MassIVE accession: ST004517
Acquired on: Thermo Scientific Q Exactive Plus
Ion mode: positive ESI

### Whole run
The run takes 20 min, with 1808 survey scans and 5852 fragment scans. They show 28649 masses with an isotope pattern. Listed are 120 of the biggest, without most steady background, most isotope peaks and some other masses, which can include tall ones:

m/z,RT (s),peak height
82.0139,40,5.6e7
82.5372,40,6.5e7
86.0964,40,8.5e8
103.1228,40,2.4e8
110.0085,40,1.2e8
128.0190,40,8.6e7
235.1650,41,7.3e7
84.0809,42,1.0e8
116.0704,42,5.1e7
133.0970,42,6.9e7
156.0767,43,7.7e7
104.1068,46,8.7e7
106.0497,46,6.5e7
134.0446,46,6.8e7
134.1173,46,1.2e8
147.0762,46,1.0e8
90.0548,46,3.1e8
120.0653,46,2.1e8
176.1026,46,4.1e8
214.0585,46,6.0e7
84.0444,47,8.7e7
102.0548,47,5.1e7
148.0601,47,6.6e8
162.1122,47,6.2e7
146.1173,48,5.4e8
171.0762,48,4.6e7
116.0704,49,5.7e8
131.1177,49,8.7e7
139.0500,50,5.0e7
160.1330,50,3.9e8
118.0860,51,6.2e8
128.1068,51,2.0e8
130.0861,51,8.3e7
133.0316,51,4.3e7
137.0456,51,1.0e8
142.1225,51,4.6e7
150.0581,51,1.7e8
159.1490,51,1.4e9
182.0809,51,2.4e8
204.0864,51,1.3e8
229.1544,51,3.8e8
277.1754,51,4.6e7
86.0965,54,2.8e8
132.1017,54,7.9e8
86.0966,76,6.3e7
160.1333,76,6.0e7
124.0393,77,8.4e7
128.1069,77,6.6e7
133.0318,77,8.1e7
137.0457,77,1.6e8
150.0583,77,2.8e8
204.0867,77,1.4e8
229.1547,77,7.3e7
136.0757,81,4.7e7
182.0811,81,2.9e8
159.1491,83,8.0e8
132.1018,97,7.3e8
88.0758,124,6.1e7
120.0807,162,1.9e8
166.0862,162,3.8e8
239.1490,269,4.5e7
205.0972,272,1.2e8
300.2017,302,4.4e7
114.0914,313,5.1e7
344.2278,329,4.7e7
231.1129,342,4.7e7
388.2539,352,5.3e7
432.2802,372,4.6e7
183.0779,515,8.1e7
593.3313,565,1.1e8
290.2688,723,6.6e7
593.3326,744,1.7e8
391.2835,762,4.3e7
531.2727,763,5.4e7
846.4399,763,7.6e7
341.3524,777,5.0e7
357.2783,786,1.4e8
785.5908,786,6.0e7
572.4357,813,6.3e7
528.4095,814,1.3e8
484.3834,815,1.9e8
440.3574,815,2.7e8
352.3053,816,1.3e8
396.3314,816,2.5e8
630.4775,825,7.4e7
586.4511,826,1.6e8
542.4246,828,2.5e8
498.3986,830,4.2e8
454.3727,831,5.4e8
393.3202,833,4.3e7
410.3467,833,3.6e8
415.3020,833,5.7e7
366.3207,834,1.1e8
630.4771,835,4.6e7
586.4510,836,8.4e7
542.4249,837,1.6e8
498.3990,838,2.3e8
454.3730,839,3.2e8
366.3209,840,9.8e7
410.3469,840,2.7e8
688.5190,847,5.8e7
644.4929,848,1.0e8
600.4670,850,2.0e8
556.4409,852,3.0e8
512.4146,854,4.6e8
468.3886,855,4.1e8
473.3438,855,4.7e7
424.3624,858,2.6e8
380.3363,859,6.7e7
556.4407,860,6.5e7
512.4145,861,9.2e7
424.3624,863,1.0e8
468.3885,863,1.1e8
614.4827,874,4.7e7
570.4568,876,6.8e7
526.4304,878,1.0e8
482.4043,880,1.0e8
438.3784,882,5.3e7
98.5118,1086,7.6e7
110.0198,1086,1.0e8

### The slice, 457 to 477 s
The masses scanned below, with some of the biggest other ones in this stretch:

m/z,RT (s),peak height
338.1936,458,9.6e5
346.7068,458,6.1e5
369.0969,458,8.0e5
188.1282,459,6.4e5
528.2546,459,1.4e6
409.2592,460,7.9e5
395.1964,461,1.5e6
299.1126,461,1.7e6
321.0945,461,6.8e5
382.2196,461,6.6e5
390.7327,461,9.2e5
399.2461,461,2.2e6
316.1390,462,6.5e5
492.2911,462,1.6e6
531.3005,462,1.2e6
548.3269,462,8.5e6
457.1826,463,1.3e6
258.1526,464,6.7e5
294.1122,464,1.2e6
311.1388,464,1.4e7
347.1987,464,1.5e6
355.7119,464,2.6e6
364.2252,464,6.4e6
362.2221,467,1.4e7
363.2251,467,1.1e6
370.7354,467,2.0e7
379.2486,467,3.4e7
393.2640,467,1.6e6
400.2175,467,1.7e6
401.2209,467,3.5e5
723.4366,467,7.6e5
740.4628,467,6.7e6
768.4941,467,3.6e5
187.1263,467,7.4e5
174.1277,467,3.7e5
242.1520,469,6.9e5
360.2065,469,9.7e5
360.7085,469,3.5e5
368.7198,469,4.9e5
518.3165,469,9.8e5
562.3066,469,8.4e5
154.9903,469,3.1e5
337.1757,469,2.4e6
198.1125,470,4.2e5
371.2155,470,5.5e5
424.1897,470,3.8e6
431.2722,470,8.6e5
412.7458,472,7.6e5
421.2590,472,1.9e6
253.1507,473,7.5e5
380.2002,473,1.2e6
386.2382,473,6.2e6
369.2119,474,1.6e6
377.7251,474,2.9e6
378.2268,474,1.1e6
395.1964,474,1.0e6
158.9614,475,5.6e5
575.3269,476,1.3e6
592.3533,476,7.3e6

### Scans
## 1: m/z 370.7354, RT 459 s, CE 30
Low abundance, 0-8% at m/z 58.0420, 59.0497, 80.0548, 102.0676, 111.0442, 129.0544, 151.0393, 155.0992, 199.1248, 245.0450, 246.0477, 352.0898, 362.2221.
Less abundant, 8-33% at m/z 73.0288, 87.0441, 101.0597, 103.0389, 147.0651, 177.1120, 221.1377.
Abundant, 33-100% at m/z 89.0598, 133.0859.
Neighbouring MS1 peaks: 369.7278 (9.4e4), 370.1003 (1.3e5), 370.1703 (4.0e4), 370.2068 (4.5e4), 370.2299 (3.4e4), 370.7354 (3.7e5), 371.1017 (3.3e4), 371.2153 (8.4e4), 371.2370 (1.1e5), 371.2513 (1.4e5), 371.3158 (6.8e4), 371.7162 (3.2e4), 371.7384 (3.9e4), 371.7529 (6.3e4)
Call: Low-mass fragments fit 147.0651 C6H11O4+, 133.0859 C6H13O3+, 129.0544 C6H9O3+, 103.0389 C4H7O3+, 101.0597 C5H9O2+, 89.0598 C4H9O2+, 87.0441 C4H7O2+, 73.0288 C3H5O2+. The spectrum may be mixed.

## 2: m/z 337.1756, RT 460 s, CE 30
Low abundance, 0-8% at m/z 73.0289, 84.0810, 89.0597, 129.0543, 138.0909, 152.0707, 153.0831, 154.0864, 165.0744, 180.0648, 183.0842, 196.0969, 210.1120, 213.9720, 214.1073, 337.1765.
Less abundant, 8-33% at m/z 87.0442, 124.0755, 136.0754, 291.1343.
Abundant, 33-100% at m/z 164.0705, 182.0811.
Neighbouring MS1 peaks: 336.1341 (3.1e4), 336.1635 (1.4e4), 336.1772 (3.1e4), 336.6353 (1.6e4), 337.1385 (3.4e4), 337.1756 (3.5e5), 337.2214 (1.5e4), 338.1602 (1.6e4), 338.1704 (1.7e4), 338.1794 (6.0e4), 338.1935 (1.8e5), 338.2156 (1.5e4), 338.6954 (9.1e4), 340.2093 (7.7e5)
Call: Ion C17H25N2O5+, likely [M+H]+ of C17H24N2O5; structure open. A better scan would help confirm this.
Peaks:
  87.0442 = C4H7O2+
  124.0755 = C7H10NO+
  136.0754 = C8H10NO+
  154.0864 = C8H12NO2+
  164.0705 = C9H10NO2+
  182.0811 = C9H12NO3+
  196.0969 = C10H14NO3+
  214.1073 = C10H16NO4+
  291.1343 = C15H19N2O4+ (loss of C2H6O)
  337.1765 = precursor

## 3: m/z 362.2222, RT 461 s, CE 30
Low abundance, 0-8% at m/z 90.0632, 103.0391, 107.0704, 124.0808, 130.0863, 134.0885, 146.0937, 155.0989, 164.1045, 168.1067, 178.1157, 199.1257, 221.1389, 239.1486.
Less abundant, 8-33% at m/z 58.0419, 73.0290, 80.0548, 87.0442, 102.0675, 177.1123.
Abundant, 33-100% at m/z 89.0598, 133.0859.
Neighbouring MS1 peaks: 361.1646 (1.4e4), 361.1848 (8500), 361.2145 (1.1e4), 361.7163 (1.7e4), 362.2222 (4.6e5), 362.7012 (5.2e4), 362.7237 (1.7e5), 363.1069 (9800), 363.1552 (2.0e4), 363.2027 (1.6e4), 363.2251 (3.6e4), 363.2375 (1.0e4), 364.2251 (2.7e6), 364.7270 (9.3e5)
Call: Reads as multiply charged ion. This ion alone may not settle the call.

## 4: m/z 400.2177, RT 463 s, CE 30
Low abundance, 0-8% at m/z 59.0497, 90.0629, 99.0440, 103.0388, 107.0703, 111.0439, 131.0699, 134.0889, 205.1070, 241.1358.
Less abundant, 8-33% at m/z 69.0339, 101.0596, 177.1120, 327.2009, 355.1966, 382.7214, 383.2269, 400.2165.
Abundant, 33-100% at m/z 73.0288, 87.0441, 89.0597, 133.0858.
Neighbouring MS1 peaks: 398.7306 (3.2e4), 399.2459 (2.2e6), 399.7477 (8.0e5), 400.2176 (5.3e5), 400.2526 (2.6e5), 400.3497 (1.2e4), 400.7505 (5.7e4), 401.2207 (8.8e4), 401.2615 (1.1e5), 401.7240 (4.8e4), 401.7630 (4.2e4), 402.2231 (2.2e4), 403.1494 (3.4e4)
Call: Ion formula probably C16H34NO10+. The spectrum may be mixed.
Peaks:
  59.0497 = C3H7O+
  69.0339 = C4H5O+
  73.0288 = C3H5O2+
  87.0441 = C4H7O2+
  89.0597 = C4H9O2+
  99.0440 = C5H7O2+
  101.0596 = C5H9O2+
  103.0388 = C4H7O3+
  107.0703 = C4H11O3+
  111.0439 = C6H7O2+
  131.0699 = C6H11O3+
  133.0858 = C6H13O3+
  177.1120 = C8H17O4+
  205.1070 = C9H17O5+
  327.2009 = C14H31O8+ (loss of C2H3NO2)
  355.1966 = C15H31O9+ (loss of CH3NO)
  400.2165 = precursor
Possible structures for C16H30O10 [M+NH4]+ (probability):
  O=C(O)CCOCCOCCOCCOCCOCCOCCC(=O)O (0.38)
  O=COCCOCCOCCOCCOCCOCCOCCOC=O (in silico) (0.03)
  none of these (0.59)

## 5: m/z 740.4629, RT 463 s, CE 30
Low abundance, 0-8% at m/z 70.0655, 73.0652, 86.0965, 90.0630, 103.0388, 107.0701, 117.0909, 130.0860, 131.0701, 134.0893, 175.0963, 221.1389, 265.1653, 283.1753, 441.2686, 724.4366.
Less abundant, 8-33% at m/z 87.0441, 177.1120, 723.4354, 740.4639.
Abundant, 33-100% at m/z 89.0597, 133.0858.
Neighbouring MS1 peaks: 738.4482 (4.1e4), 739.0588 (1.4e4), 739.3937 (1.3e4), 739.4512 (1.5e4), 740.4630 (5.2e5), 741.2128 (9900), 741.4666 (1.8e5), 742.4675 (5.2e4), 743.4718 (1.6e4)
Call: [M+NH4]+ of C32H66O17, probably HO-PEG16-OH, OCCOCCOCCOCCOCCOCCOCCOCCOCCOCCOCCOCCOCCOCCOCCOCCO. Likely class: Organooxygen compounds.
Peaks:
  87.0441 = C4H7O2+
  89.0597 = C4H9O2+ (*CCOCCO)
  131.0701 = C6H11O3+
  133.0858 = C6H13O3+ (*CCOCCOCCO)
  177.1120 = C8H17O4+ (*CCOCCOCCOCCO)
  723.4354 = C32H67O17+ (loss of NH3)
  740.4639 = precursor
Possible structures for C32H66O17 [M+NH4]+ (probability):
  HO-PEG16-OH, OCCOCCOCCOCCOCCOCCOCCOCCOCCOCCOCCOCCOCCOCCOCCOCCO (0.82)
  none of these (0.18)

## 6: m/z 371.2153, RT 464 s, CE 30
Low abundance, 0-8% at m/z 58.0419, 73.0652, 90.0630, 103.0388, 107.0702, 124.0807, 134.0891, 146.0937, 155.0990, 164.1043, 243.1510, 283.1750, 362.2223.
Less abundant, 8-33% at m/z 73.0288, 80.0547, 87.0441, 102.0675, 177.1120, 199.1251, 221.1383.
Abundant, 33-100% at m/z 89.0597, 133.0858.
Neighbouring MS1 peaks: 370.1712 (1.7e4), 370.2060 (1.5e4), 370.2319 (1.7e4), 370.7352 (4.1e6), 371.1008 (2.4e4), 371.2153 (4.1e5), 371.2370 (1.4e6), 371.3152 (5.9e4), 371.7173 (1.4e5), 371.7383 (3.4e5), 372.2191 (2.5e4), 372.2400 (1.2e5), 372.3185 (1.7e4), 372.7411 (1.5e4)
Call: Low-mass fragments fit 133.0858 C6H13O3+, 89.0597 C4H9O2+, 87.0441 C4H7O2+, 73.0288 C3H5O2+. The spectrum may be mixed.

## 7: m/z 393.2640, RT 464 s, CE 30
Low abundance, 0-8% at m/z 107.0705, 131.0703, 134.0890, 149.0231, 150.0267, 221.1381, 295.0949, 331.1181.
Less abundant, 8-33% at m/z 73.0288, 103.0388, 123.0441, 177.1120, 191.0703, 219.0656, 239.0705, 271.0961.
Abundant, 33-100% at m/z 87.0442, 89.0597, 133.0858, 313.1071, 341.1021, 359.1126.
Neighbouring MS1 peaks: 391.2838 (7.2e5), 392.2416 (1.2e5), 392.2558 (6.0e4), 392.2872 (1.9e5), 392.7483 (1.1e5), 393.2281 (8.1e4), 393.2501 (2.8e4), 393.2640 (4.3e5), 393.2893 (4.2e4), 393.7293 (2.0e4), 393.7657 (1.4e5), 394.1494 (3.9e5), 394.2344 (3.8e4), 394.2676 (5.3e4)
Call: Low-mass fragments fit 133.0858 C6H13O3+, 131.0703 C6H11O3+, 123.0441 C7H7O2+, 103.0388 C4H7O3+, 89.0597 C4H9O2+, 87.0442 C4H7O2+, 73.0288 C3H5O2+. The spectrum may be mixed.

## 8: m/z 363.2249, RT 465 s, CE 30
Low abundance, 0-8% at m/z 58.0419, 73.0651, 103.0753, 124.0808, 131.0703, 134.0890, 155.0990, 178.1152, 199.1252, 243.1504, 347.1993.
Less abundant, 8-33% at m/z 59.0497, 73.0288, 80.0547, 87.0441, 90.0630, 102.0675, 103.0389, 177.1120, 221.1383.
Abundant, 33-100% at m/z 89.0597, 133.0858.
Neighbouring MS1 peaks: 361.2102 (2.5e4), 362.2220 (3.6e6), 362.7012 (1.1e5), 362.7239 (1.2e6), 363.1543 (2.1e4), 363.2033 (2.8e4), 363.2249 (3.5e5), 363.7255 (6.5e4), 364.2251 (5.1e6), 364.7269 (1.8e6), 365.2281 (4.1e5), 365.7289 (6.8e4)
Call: Low-mass fragments fit 133.0858 C6H13O3+, 103.0753 C5H11O2+, 103.0389 C4H7O3+, 89.0597 C4H9O2+, 87.0441 C4H7O2+, 73.0288 C3H5O2+, 59.0497 C3H7O+. The spectrum may be mixed.

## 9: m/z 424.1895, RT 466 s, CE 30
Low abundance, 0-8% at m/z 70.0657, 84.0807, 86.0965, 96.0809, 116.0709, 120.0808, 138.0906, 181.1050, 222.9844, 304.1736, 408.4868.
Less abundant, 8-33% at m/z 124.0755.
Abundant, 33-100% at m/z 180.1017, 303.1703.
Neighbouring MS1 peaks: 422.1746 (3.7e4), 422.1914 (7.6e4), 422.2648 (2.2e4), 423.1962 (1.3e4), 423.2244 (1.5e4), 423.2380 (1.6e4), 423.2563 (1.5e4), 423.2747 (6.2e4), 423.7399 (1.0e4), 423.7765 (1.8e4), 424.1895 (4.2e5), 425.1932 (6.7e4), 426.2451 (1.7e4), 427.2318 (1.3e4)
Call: Formula candidates: C20H30N3O5S+, score 0.66. Top candidate: [M+H]+ of C20H29N3O5S. If C20H30N3O5S+: assigned product ions: 303.1703 C17H23N2O3+, 180.1017 C10H14NO2+, 124.0755 C7H10NO+.

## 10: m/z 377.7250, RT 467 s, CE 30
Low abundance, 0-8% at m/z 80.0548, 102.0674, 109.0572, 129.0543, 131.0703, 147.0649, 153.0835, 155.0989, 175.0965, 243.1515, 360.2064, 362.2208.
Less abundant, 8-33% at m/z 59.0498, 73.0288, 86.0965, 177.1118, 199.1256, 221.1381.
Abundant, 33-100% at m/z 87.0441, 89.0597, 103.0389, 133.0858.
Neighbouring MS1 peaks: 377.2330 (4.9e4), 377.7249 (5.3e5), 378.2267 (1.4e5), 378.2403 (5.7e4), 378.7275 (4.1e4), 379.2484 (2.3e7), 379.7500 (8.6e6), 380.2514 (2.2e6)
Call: Low-mass fragments fit 133.0858 C6H13O3+, 131.0703 C6H11O3+, 103.0389 C4H7O3+, 89.0597 C4H9O2+, 87.0441 C4H7O2+, 86.0965 C5H12N+, 73.0288 C3H5O2+.

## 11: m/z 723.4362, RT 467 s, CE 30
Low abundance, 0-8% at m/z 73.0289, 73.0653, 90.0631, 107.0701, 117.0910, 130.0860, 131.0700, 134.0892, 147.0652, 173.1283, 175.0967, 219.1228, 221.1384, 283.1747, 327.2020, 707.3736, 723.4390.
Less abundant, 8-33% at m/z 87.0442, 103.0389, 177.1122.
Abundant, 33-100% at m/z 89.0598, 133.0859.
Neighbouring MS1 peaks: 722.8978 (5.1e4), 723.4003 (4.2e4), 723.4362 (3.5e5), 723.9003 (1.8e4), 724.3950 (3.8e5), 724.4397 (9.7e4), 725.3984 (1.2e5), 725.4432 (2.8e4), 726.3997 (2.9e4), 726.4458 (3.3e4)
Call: Appears at about the same time as scan 5, and together they fit one molecule, C32H66O17, as [M+NH4]+ there and [M+H]+ here. C32H66O17, seen as [M+H]+; assigned to HO-PEG16-OH, OCCOCCOCCOCCOCCOCCOCCOCCOCCOCCOCCOCCOCCOCCOCCOCCO. Likely class: Organooxygen compounds.
Peaks:
  87.0442 = C4H7O2+
  89.0598 = C4H9O2+ (*CCOCCO)
  103.0389 = C4H7O3+
  131.0700 = C6H11O3+
  133.0859 = C6H13O3+ (*CCOCCOCCO)
  175.0967 = C8H15O4+
  177.1122 = C8H17O4+ (*CCOCCOCCOCCO)
  221.1384 = C10H21O5+ (*CCOCCOCCOCCOCCO)
  723.4390 = precursor
Possible structures for C32H66O17 [M+H]+ (probability):
  HO-PEG16-OH, OCCOCCOCCOCCOCCOCCOCCOCCOCCOCCOCCOCCOCCOCCOCCOCCO (0.93)
  none of these (0.07)

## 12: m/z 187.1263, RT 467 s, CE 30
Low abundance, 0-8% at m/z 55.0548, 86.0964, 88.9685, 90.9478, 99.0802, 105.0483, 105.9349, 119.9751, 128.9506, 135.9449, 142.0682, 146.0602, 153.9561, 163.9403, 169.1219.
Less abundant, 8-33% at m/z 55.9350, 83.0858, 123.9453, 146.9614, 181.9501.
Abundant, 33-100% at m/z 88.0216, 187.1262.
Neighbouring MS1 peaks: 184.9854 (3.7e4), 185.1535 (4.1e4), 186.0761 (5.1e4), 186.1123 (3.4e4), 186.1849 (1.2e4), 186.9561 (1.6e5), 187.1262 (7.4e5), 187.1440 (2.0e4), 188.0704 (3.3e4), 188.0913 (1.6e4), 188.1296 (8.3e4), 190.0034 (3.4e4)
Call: [M+H]+ of C9H18N2S; a weak lead is 3-cyclohexyl-1,1-dimethylthiourea, CN(C)C(=S)NC1CCCCC1 or something close to it.
Peaks:
  83.0858 = C6H11+
  88.0216 = C3H6NS+ (loss of C6H13N)
  142.0682 = C7H12NS+ (loss of C2H7N)
  187.1262 = precursor
Possible structures for C9H18N2S [M+H]+ (probability):
  3-cyclohexyl-1,1-dimethylthiourea, CN(C)C(=S)NC1CCCCC1 (0.46)
  none of these (0.54)

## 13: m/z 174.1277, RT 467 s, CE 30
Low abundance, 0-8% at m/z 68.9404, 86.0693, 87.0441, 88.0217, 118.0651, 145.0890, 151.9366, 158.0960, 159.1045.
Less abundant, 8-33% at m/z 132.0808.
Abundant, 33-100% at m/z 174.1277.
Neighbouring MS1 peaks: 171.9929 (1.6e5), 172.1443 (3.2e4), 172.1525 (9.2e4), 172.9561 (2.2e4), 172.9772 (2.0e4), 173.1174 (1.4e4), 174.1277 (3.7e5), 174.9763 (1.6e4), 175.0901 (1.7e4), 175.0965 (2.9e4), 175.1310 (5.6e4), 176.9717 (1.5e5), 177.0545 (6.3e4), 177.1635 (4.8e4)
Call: Tentatively 2,2,4-Trimethyl-1,2-dihydroquinoline, CC1=CC(C)(C)Nc2ccccc21 (C12H15N, [M+H]+). Likely class: Quinolines and derivatives.
Peaks:
  118.0651 = C8H8N+ (loss of C4H8)
  132.0808 = C9H10N+ (loss of C3H6)
  145.0890 = C10H11N+•
  158.0960 = C11H12N+ (loss of CH4)
  159.1045 = C11H13N+•
  174.1277 = precursor
Possible structures for C12H15N [M+H]+ (probability):
  2,2,4-Trimethyl-1,2-dihydroquinoline, CC1=CC(C)(C)Nc2ccccc21 (0.64)
  none of these (0.36)

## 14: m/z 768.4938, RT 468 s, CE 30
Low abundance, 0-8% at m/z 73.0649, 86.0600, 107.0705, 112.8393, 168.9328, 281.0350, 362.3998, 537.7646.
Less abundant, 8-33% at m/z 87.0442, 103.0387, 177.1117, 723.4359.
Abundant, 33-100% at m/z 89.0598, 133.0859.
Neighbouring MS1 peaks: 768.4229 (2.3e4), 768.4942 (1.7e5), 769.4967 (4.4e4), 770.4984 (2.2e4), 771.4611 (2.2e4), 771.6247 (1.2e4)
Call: Ion C34H74NO17+, likely [M+NH4]+ of C34H70O17; structure open.
Peaks:
  73.0649 = C4H9O+
  87.0442 = C4H7O2+
  89.0598 = C4H9O2+
  103.0387 = C4H7O3+
  107.0705 = C4H11O3+
  133.0859 = C6H13O3+
  177.1117 = C8H17O4+
  723.4359 = C32H67O17+ (loss of C2H7N)
Possible structures for C34H70O17 [M+NH4]+ (probability):
  CCOCCOCCOCCOCCOCCOCCOCCOCCOCCOCCOCCOCCOCCOCCOCCOCCO (in silico) (0.14)
  none of these (0.86)

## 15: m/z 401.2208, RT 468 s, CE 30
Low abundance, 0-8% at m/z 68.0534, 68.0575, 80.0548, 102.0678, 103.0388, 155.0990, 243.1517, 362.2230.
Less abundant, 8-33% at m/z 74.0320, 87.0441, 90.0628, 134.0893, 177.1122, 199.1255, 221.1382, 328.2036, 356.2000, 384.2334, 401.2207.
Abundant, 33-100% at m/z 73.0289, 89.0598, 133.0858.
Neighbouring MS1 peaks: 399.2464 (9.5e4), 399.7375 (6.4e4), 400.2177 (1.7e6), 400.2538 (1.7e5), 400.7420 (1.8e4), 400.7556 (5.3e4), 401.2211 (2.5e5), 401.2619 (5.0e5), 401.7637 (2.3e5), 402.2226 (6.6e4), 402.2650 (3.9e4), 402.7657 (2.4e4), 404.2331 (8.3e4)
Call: Low-mass fragments fit 133.0858 C6H13O3+, 89.0598 C4H9O2+, 87.0441 C4H7O2+, 73.0289 C3H5O2+. The spectrum may be mixed.

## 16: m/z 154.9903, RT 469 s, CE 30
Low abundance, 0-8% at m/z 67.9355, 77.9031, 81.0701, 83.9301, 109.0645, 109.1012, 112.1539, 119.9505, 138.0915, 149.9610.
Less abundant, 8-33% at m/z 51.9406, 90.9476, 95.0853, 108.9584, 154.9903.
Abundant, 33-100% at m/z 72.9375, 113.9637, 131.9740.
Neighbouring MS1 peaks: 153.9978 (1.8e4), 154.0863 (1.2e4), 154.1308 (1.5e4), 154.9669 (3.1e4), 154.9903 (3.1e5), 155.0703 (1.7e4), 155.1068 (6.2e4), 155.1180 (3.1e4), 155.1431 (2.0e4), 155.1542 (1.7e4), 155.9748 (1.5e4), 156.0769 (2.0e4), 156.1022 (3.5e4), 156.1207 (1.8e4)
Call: Reads as inorganic or metal-containing ion.

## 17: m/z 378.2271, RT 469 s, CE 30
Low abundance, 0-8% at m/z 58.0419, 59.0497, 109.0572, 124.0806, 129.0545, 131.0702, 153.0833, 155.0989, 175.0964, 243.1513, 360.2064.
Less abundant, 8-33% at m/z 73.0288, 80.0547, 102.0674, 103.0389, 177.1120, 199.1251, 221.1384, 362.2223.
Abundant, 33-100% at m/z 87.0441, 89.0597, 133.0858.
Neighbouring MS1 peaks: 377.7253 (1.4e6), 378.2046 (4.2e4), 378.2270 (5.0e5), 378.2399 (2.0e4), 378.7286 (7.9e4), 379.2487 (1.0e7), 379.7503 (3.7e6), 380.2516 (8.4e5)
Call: Formula candidates: C21H32NO5+, score 0.58. If C21H32NO5+: peaks explained: 175.0964 C8H15O4+, 131.0702 C6H11O3+, 129.0545 C6H9O3+, 103.0389 C4H7O3+, 87.0441 C4H7O2+, 73.0288 C3H5O2+, 59.0497 C3H7O+. The spectrum may be mixed.

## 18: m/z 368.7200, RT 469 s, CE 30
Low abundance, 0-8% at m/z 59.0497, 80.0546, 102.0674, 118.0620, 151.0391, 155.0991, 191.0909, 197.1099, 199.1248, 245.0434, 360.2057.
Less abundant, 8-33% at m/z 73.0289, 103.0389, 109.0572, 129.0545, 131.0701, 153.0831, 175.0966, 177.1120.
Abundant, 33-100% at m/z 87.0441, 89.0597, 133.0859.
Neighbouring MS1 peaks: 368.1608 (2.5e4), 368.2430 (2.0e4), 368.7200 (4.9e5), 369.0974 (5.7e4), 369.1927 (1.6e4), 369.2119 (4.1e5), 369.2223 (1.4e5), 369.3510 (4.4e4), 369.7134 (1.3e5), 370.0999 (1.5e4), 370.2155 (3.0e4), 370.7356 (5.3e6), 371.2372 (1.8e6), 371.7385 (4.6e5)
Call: Low-mass fragments fit 133.0859 C6H13O3+, 131.0701 C6H11O3+, 129.0545 C6H9O3+, 103.0389 C4H7O3+, 89.0597 C4H9O2+, 87.0441 C4H7O2+, 73.0289 C3H5O2+. The spectrum may be mixed.

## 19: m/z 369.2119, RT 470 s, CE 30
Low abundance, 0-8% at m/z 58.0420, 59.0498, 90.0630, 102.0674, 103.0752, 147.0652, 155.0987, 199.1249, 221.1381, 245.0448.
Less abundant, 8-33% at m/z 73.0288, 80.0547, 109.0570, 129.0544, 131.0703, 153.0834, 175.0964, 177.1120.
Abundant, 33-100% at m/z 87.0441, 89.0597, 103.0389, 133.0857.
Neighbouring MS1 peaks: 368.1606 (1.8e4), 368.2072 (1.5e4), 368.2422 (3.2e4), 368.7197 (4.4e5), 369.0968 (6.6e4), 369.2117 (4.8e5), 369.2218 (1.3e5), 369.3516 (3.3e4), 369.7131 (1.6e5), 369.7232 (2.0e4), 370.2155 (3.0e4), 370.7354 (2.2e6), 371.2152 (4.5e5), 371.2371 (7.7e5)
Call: Probably not a sample metabolite as such: magnesium adduct ion, MgC15H36NO5Cl+. The spectrum may be mixed.

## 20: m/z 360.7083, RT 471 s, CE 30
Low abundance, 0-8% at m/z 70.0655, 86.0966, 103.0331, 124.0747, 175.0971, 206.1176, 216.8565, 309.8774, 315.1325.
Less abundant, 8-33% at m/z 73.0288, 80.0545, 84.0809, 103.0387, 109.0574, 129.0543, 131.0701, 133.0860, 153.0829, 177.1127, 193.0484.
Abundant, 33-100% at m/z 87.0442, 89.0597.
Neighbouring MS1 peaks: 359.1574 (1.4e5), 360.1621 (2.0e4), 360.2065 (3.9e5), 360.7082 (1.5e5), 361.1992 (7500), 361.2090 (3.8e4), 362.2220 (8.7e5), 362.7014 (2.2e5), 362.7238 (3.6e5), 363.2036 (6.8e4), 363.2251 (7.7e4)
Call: Low-mass fragments fit 133.0860 C6H13O3+, 131.0701 C6H11O3+, 129.0543 C6H9O3+, 103.0387 C4H7O3+, 89.0597 C4H9O2+, 87.0442 C4H7O2+, 86.0966 C5H12N+, 84.0809 C5H10N+, 73.0288 C3H5O2+, 70.0655 C4H8N+. The spectrum may be mixed.

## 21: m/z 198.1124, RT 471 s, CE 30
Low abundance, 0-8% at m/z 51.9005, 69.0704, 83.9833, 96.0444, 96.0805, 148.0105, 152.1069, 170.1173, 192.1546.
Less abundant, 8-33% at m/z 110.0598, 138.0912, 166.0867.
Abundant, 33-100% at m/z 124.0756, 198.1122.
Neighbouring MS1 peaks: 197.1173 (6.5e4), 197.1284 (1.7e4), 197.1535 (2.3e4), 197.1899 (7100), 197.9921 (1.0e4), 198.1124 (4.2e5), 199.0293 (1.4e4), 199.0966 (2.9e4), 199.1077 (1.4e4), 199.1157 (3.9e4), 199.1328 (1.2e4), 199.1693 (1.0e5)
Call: Ion C10H16NO3+, likely [M+H]+ of C10H15NO3; structure open.
Peaks:
  69.0704 = C5H9+
  96.0805 = C6H10N+
  110.0598 = C6H8NO+ (loss of C4H8O2)
  124.0756 = C7H10NO+ (loss of C3H6O2)
  138.0912 = C8H12NO+ (loss of C2H4O2)
  152.1069 = C9H14NO+ (loss of CH2O2)
  166.0867 = C9H12NO2+ (loss of CH4O)
  198.1122 = precursor

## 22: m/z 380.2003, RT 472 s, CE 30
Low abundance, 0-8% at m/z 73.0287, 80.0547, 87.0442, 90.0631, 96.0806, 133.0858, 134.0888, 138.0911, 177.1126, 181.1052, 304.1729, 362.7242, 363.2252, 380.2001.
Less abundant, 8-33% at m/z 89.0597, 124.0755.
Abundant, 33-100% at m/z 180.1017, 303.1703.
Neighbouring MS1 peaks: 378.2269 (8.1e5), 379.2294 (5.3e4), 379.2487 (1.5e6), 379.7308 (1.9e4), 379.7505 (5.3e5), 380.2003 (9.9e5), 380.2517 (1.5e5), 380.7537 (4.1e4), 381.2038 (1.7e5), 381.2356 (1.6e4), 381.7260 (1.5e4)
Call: Formula only (level 4): C19H29N3O3S, [M+H]+.
Peaks:
  124.0755 = C7H10NO+
  180.1017 = C10H14NO2+
  303.1703 = C17H23N2O3+ (loss of C2H7NS)
  380.2001 = precursor

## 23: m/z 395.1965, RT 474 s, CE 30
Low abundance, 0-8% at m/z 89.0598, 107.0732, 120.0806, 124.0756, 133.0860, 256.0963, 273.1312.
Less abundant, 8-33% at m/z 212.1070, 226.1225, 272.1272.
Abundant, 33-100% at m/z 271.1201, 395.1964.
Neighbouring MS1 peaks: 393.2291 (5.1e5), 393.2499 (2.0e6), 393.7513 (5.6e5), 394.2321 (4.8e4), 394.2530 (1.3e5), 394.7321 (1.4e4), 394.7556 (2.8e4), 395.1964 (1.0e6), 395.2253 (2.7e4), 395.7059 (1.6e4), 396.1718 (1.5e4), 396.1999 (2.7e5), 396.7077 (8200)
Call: Ion formula probably C23H27N2O4+.
Peaks:
  120.0806 = C8H10N+
  124.0756 = C7H10NO+
  212.1070 = C14H14NO+
  226.1225 = C15H16NO+
  271.1201 = C16H17NO3+•
  272.1272 = C16H18NO3+
  395.1964 = precursor

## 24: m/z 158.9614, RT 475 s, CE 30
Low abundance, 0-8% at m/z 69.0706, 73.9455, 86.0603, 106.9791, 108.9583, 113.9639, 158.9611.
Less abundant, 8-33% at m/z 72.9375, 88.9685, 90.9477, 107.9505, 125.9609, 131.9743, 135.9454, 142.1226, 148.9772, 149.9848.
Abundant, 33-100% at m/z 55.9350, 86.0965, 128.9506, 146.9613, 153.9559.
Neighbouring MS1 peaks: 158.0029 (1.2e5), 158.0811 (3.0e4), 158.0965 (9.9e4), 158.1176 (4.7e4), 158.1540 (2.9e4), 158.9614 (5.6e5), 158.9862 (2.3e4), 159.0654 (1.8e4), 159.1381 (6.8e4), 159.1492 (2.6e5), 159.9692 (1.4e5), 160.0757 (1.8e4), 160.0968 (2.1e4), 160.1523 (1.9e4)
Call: Reads as salt cluster ion.

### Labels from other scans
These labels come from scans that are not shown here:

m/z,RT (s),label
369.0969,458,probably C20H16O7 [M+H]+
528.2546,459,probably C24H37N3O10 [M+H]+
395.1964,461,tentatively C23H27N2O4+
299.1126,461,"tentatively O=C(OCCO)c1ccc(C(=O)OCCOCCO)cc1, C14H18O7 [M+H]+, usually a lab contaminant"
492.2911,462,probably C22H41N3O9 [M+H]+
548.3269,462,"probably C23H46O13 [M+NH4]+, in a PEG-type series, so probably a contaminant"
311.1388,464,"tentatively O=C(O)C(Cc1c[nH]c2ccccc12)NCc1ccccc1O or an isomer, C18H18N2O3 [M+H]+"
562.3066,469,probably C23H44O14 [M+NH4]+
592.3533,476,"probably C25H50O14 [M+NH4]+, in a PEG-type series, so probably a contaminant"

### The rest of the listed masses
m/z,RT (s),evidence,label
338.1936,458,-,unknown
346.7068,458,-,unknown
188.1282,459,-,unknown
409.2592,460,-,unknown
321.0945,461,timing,"probably [M+Na]+ of the molecule that gives 299.1126 (tentatively O=C(OCCO)c1ccc(C(=O)OCCOCCO)cc1), usually a lab contaminant"
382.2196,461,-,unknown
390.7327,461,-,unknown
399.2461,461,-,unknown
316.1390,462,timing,"probably [M+NH4]+ of the molecule that gives 299.1126 (tentatively O=C(OCCO)c1ccc(C(=O)OCCOCCO)cc1), usually a lab contaminant"
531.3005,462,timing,"probably [M+H]+ of the molecule that gives 548.3269 (C23H46O13), in a PEG-type series, so probably a contaminant"
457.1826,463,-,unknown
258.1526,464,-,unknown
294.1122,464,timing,probably [M+H-NH3]+ of the molecule that gives 311.1388 (tentatively O=C(O)C(Cc1c[nH]c2ccccc12)NCc1ccccc1O or an isomer)
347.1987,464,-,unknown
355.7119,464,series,"probably a PEG-type polymer or detergent, in a series with steps of C2H4O"
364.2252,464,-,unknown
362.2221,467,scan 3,"probably a multiply charged ion, in a PEG-type series, so probably a contaminant"
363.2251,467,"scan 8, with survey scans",probably an isotope peak of 362.2221
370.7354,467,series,"probably a PEG-type polymer or detergent, in a series with steps of C2H4O"
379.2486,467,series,"probably a PEG-type polymer or detergent, in a series with steps of C2H4O"
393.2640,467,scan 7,unknown
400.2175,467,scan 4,tentatively C16H34NO10+ (the spectrum may be mixed)
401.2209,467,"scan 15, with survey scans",probably an isotope peak of 400.2175
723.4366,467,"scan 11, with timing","probably [M+H]+ of the molecule that gives 740.4628 (likely HO-PEG16-OH), usually a lab contaminant"
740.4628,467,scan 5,"likely HO-PEG16-OH, C32H66O17 [M+NH4]+, usually a lab contaminant"
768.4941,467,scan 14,probably C34H70O17 [M+NH4]+
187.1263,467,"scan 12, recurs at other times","tentatively 3-cyclohexyl-1,1-dimethylthiourea or an isomer, C9H18N2S [M+H]+ (perhaps background, or a peak's tail)"
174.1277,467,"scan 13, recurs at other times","tentatively 2,2,4-Trimethyl-1,2-dihydroquinoline, C12H15N [M+H]+, usually a lab contaminant (perhaps background, or a peak's tail)"
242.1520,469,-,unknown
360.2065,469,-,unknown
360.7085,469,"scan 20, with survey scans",probably an isotope peak of 360.2065
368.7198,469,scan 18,unknown
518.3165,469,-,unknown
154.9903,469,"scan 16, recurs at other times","probably an inorganic or metal-containing ion (perhaps background, or a peak's tail)"
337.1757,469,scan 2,probably C17H24N2O5 [M+H]+
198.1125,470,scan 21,probably C10H15NO3 [M+H]+
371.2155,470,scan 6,unknown
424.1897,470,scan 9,unknown
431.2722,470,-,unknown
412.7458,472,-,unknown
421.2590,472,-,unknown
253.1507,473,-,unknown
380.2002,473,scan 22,probably C19H29N3O3S [M+H]+
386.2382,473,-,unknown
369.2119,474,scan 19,probably a magnesium adduct ion
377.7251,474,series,"probably a PEG-type polymer or detergent, in a series with steps of C2H4O"
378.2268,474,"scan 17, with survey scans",probably an isotope peak of 377.7251
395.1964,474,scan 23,tentatively C23H27N2O4+
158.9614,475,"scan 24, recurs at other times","probably a salt cluster ion (perhaps background, or a peak's tail)"
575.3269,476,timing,"probably [M+H]+ of the molecule that gives 592.3533 (C25H50O14), in a PEG-type series, so probably a contaminant"

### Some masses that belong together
- At 461 s, 3 masses probably come from one molecule, tentatively O=C(OCCO)c1ccc(C(=O)OCCOCCO)cc1 (C14H18O7), usually a lab contaminant: 299.1126 [M+H]+, 321.0945 [M+Na]+ and 316.1390 [M+NH4]+.
- At 462 s, 2 masses probably come from one molecule, C23H46O13, in a PEG-type series, so probably a contaminant: 548.3269 [M+NH4]+ and 531.3005 [M+H]+.
- At 464 s, 2 masses probably come from one molecule, tentatively O=C(O)C(Cc1c[nH]c2ccccc12)NCc1ccccc1O or an isomer (C18H18N2O3): 311.1388 [M+H]+ and 294.1122 [M+H-NH3]+.
- At 467 s, 2 masses probably come from one molecule, likely HO-PEG16-OH (C32H66O17), usually a lab contaminant: 740.4628 [M+NH4]+ and 723.4366 [M+H]+.
- At 476 s, 2 masses probably come from one molecule, C25H50O14, in a PEG-type series, so probably a contaminant: 592.3533 [M+NH4]+ and 575.3269 [M+H]+.